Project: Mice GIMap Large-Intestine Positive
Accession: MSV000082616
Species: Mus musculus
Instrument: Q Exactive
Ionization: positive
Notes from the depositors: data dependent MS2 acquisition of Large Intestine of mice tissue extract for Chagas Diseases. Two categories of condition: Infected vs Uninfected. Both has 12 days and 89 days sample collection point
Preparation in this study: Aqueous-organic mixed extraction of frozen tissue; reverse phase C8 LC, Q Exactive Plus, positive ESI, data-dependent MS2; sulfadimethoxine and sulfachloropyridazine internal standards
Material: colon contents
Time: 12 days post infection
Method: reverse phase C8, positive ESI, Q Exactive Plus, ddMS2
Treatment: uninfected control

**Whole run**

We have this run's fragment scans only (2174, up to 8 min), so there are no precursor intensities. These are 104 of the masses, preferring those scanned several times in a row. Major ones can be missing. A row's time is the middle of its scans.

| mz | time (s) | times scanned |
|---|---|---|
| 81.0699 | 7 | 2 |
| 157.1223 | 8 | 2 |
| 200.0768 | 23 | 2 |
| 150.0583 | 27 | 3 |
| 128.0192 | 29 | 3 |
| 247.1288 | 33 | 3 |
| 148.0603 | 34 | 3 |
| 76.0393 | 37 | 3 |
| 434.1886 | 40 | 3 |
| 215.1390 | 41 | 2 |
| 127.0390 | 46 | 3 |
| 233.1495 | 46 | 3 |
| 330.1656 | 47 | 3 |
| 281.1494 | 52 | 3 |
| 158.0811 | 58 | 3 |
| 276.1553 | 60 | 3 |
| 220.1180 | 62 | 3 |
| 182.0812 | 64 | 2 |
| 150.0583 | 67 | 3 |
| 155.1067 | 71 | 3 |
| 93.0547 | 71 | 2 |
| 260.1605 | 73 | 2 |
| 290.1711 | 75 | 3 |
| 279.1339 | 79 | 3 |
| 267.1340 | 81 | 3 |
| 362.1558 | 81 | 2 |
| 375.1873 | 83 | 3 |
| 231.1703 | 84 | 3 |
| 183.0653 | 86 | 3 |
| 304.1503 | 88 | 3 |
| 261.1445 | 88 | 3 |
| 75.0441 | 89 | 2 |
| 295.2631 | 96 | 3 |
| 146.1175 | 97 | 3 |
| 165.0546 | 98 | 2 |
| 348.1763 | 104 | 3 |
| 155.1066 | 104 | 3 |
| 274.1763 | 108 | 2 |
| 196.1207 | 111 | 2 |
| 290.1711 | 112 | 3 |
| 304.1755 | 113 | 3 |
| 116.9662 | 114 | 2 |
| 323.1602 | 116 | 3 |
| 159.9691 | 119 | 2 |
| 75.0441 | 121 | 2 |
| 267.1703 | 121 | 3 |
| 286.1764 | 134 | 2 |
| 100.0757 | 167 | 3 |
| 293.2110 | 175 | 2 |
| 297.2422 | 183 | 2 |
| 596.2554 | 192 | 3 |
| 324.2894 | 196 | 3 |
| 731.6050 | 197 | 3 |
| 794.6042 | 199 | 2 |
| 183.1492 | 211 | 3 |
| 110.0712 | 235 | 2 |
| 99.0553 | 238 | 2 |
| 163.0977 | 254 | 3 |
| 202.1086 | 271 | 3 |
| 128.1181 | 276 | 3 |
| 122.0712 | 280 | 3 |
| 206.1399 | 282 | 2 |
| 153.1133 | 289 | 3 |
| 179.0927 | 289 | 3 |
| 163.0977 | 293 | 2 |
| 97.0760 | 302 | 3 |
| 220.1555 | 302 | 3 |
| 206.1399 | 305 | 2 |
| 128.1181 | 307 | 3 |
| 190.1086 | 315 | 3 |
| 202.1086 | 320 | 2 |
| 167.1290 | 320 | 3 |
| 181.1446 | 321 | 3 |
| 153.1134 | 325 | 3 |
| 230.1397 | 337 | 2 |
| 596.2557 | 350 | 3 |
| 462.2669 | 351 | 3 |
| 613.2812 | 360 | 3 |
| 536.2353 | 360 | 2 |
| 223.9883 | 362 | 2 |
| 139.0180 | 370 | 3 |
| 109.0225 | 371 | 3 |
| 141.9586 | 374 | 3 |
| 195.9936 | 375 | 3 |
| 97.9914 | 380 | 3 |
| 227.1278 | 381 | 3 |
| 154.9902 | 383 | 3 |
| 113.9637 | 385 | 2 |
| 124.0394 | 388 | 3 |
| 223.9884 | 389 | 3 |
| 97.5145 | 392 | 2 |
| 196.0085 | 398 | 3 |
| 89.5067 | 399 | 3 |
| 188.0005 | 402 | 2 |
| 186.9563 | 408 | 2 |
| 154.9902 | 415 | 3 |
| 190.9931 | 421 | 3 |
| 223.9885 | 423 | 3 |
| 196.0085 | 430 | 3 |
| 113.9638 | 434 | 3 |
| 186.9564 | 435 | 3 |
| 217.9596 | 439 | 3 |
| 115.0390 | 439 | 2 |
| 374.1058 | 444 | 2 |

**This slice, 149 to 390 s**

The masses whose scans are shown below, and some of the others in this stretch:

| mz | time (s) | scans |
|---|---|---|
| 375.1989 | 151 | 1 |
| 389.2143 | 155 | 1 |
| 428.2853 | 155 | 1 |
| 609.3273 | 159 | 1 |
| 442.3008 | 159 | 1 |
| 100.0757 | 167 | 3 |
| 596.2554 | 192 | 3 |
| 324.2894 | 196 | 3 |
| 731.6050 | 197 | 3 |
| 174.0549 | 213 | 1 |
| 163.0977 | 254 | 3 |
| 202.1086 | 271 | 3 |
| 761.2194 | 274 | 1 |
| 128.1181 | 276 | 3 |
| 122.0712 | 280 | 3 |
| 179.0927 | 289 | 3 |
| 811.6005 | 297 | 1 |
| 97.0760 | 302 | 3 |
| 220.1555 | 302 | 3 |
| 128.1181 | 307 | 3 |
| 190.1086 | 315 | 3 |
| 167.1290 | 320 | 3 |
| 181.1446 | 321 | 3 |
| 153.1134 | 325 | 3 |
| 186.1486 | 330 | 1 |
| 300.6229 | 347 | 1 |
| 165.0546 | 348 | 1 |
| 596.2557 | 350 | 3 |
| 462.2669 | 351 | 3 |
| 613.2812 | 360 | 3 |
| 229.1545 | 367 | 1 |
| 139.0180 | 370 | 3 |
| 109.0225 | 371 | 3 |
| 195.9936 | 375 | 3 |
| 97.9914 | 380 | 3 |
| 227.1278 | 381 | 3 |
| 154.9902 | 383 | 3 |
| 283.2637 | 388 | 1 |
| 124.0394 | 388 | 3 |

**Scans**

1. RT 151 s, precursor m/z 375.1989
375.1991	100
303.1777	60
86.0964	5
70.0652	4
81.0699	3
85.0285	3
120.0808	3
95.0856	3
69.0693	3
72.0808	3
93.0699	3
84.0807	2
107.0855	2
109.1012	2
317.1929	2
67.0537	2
Tentative composition C16H32NaO8+. Another ion of the same compound would help confirm this. Estimated probability 0.59.

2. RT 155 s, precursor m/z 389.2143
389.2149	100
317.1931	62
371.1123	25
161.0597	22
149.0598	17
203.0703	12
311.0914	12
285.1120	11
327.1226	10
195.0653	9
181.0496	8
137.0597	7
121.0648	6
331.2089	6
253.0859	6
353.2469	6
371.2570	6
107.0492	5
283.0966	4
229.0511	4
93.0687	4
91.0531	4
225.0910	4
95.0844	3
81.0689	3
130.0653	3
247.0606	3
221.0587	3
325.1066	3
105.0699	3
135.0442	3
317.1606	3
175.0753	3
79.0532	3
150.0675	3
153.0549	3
Likely formula C17H34O8 ([M+Na]+, ion C17H34NaO8+). Another ion of the same compound would help confirm this. Estimated probability 0.71.

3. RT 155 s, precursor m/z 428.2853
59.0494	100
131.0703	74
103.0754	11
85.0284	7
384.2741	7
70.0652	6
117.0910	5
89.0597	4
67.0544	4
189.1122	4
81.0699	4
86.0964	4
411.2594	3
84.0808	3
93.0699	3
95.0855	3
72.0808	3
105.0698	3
Likely formula C19H38O9 ([M+NH4]+, ion C19H42NO9+). Estimated probability 0.83.

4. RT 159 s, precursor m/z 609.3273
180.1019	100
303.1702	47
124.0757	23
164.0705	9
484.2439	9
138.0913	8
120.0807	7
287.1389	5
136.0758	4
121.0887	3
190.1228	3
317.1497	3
Fragment formulas: 303.1702 C17H23N2O3+, 180.1019 C10H14NO2+, 124.0757 C7H10NO+. Likely formula C33H44N4O7 ([M+H]+, ion C33H45N4O7+). Estimated probability 0.85. Class: Tetrapyrroles and derivatives.

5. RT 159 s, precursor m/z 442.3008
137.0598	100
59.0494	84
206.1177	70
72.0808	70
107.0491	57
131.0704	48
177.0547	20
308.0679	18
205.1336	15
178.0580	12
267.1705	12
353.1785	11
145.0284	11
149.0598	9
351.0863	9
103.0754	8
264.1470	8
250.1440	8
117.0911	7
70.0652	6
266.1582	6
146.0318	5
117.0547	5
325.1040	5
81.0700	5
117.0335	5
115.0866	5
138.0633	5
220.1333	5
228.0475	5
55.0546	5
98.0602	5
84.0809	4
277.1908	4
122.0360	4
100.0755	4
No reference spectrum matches. Ranked ion formulas (unconfirmed): C20H44NO9+, score 0.51. Low-mass fragments fit 137.0598 C8H9O2+, 131.0704 C6H11O3+, 107.0491 C7H7O+, 72.0808 C4H10N+, 59.0494 C3H7O+.

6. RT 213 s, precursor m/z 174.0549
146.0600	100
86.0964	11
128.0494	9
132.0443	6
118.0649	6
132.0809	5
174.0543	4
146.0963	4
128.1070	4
Tentatively 2-quinolinecarboxylic acid, O=C(O)c1ccc2ccccc2n1 (C10H7NO2, [M+H]+). Estimated probability 0.69.
Structure candidates for C10H7NO2 [M+H]+, most likely first: 2-quinolinecarboxylic acid, O=C(O)c1ccc2ccccc2n1 69% | none of these 31%

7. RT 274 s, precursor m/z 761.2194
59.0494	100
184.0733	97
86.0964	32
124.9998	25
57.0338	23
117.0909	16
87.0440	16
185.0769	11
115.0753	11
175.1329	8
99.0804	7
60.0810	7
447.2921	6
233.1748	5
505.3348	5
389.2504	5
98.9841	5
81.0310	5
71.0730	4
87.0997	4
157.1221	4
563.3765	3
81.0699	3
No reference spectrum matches. Formula: undetermined. Low-mass fragments fit 117.0909 C6H13O2+, 87.0440 C4H7O2+, 86.0964 C5H12N+, 59.0494 C3H7O+, 57.0338 C3H5O+.

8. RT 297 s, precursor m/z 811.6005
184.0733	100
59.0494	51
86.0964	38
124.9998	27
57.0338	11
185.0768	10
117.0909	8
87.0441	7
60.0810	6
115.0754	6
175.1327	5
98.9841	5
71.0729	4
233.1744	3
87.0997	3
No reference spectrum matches. Formula: undetermined. Low-mass fragments fit 117.0909 C6H13O2+, 87.0441 C4H7O2+, 86.0964 C5H12N+, 59.0494 C3H7O+, 57.0338 C3H5O+.

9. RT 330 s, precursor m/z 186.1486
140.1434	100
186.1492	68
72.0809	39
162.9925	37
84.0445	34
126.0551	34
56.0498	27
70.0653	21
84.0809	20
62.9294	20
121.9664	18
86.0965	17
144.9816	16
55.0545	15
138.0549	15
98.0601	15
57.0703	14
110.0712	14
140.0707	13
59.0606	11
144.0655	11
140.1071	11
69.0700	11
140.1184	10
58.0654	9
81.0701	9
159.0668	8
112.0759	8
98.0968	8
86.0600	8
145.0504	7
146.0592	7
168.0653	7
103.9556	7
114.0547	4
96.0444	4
Peaks explained: 140.1434 C9H18N+, 84.0445 C4H6NO+, 72.0809 C4H10N+, 56.0498 C3H6N+. Likely formula C10H19NO2 ([M+H]+, ion C10H20NO2+). Estimated probability 0.80.
Structure candidates for C10H19NO2 [M+H]+, most likely first: 3-methyl-2-(pent-4-enylamino)butanoic acid, C=CCCCNC(C(=O)O)C(C)C 5% | 2-(cyclopentylamino)-3-methylbutanoic acid, CC(C)C(NC1CCCC1)C(=O)O 5% | 3-methyl-2-(3-methylbut-2-enylamino)butanoic acid, CC(C)=CCNC(C(=O)O)C(C)C 4% | none of these 86%

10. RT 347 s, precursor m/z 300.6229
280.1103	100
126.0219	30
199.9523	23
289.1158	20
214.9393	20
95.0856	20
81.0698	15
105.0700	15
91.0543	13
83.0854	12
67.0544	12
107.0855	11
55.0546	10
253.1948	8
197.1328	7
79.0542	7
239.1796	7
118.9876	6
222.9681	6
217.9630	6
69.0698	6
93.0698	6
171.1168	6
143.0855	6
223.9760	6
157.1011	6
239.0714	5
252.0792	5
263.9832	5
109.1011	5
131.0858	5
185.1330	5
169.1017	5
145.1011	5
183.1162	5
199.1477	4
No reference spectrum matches. Formula: undetermined. Low-mass fragments fit 95.0856 C7H11+, 91.0543 C7H7+, 83.0854 C6H11+, 81.0698 C6H9+, 67.0544 C5H7+.

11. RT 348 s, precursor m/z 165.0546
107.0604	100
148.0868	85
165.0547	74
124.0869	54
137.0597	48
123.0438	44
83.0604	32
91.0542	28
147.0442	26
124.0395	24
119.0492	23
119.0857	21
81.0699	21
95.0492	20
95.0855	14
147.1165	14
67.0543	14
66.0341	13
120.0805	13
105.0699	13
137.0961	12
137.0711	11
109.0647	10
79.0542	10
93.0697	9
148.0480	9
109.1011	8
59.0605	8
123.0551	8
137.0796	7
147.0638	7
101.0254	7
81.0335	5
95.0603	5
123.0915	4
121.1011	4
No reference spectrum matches. Formula: undetermined. Mass differences fit H2O to 147.0442, CO to 137.0597, C2H2O to 123.0438, C2H2O3 to 91.0542. Low-mass fragments fit 124.0395 C6H6NO2+, 123.0438 C7H7O2+, 107.0604 C6H7N2+, 91.0542 C7H7+, 83.0604 C4H7N2+. Often a marker: 91.0542 (benzyl or tropylium); isomers are possible.

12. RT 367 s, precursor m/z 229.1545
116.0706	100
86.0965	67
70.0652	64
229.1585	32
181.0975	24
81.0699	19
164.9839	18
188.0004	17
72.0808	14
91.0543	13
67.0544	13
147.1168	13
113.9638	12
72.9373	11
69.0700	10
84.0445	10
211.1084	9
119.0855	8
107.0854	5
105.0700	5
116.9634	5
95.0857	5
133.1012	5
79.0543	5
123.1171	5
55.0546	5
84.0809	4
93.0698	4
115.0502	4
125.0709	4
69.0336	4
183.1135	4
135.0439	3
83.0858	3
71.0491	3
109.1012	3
Likely formula C11H20N2O3 ([M+H]+, ion C11H21N2O3+). Estimated probability 0.98. Class: Carboxylic acids and derivatives.
Structure candidates for C11H20N2O3 [M+H]+, most likely first: Leucylproline, CC(C)CC(N)C(=O)N1CCCC1C(=O)O 20% | H-Ile-Pro-OH, CCC(C)C(N)C(=O)N1CCCC1C(=O)O 5% | none of these 75%

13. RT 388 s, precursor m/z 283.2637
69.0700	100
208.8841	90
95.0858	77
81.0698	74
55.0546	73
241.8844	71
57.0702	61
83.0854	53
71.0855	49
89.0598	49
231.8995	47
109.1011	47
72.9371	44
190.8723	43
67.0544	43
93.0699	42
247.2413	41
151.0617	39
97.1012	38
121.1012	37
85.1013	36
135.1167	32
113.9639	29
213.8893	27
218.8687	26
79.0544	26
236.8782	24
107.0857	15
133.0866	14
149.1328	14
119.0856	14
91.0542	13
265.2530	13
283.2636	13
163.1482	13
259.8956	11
Fragments: 95.0858 C7H11+, 83.0854 C6H11+, 81.0698 C6H9+, 69.0700 C5H9+, 57.0702 C4H9+, 55.0546 C4H7+. Ion formula C18H35O2+; adduct and structure open. Estimated probability 1.00.

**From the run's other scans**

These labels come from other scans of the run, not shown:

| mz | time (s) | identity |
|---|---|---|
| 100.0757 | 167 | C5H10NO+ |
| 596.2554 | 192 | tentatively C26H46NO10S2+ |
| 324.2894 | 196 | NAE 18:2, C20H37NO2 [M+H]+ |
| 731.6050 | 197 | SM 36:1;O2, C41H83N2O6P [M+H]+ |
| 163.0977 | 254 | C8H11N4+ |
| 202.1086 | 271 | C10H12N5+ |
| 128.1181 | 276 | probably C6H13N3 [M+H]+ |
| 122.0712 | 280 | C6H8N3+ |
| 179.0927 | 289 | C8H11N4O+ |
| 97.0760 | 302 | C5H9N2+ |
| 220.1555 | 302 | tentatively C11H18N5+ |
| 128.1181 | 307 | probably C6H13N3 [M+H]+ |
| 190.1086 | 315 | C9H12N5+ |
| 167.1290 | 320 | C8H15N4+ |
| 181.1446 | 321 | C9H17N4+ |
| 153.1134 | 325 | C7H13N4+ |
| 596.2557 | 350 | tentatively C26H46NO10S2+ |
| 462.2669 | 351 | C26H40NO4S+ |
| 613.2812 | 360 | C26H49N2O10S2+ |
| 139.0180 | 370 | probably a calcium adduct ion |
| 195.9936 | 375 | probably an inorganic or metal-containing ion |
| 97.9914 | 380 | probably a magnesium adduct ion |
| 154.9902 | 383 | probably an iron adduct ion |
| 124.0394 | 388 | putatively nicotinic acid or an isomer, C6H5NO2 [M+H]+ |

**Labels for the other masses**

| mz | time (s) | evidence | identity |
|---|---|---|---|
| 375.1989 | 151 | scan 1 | tentatively C16H32NaO8+ |
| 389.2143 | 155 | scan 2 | probably C17H34O8 [M+Na]+ |
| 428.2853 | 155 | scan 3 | probably C19H38O9 [M+NH4]+ |
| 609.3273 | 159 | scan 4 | probably C33H44N4O7 [M+H]+ |
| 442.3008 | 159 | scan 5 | unknown |
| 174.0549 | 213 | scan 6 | tentatively 2-quinolinecarboxylic acid, C10H7NO2 [M+H]+ |
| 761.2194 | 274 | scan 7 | unknown |
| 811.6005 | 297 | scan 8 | unknown |
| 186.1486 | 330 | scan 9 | probably C10H19NO2 [M+H]+ |
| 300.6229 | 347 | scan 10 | unknown |
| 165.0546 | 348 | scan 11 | unknown |
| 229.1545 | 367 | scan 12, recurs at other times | probably C11H20N2O3 [M+H]+ (perhaps background, or a peak's tail) |
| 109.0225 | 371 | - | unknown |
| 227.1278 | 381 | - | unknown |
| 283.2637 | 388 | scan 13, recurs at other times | C18H35O2+ (perhaps background, or a peak's tail) |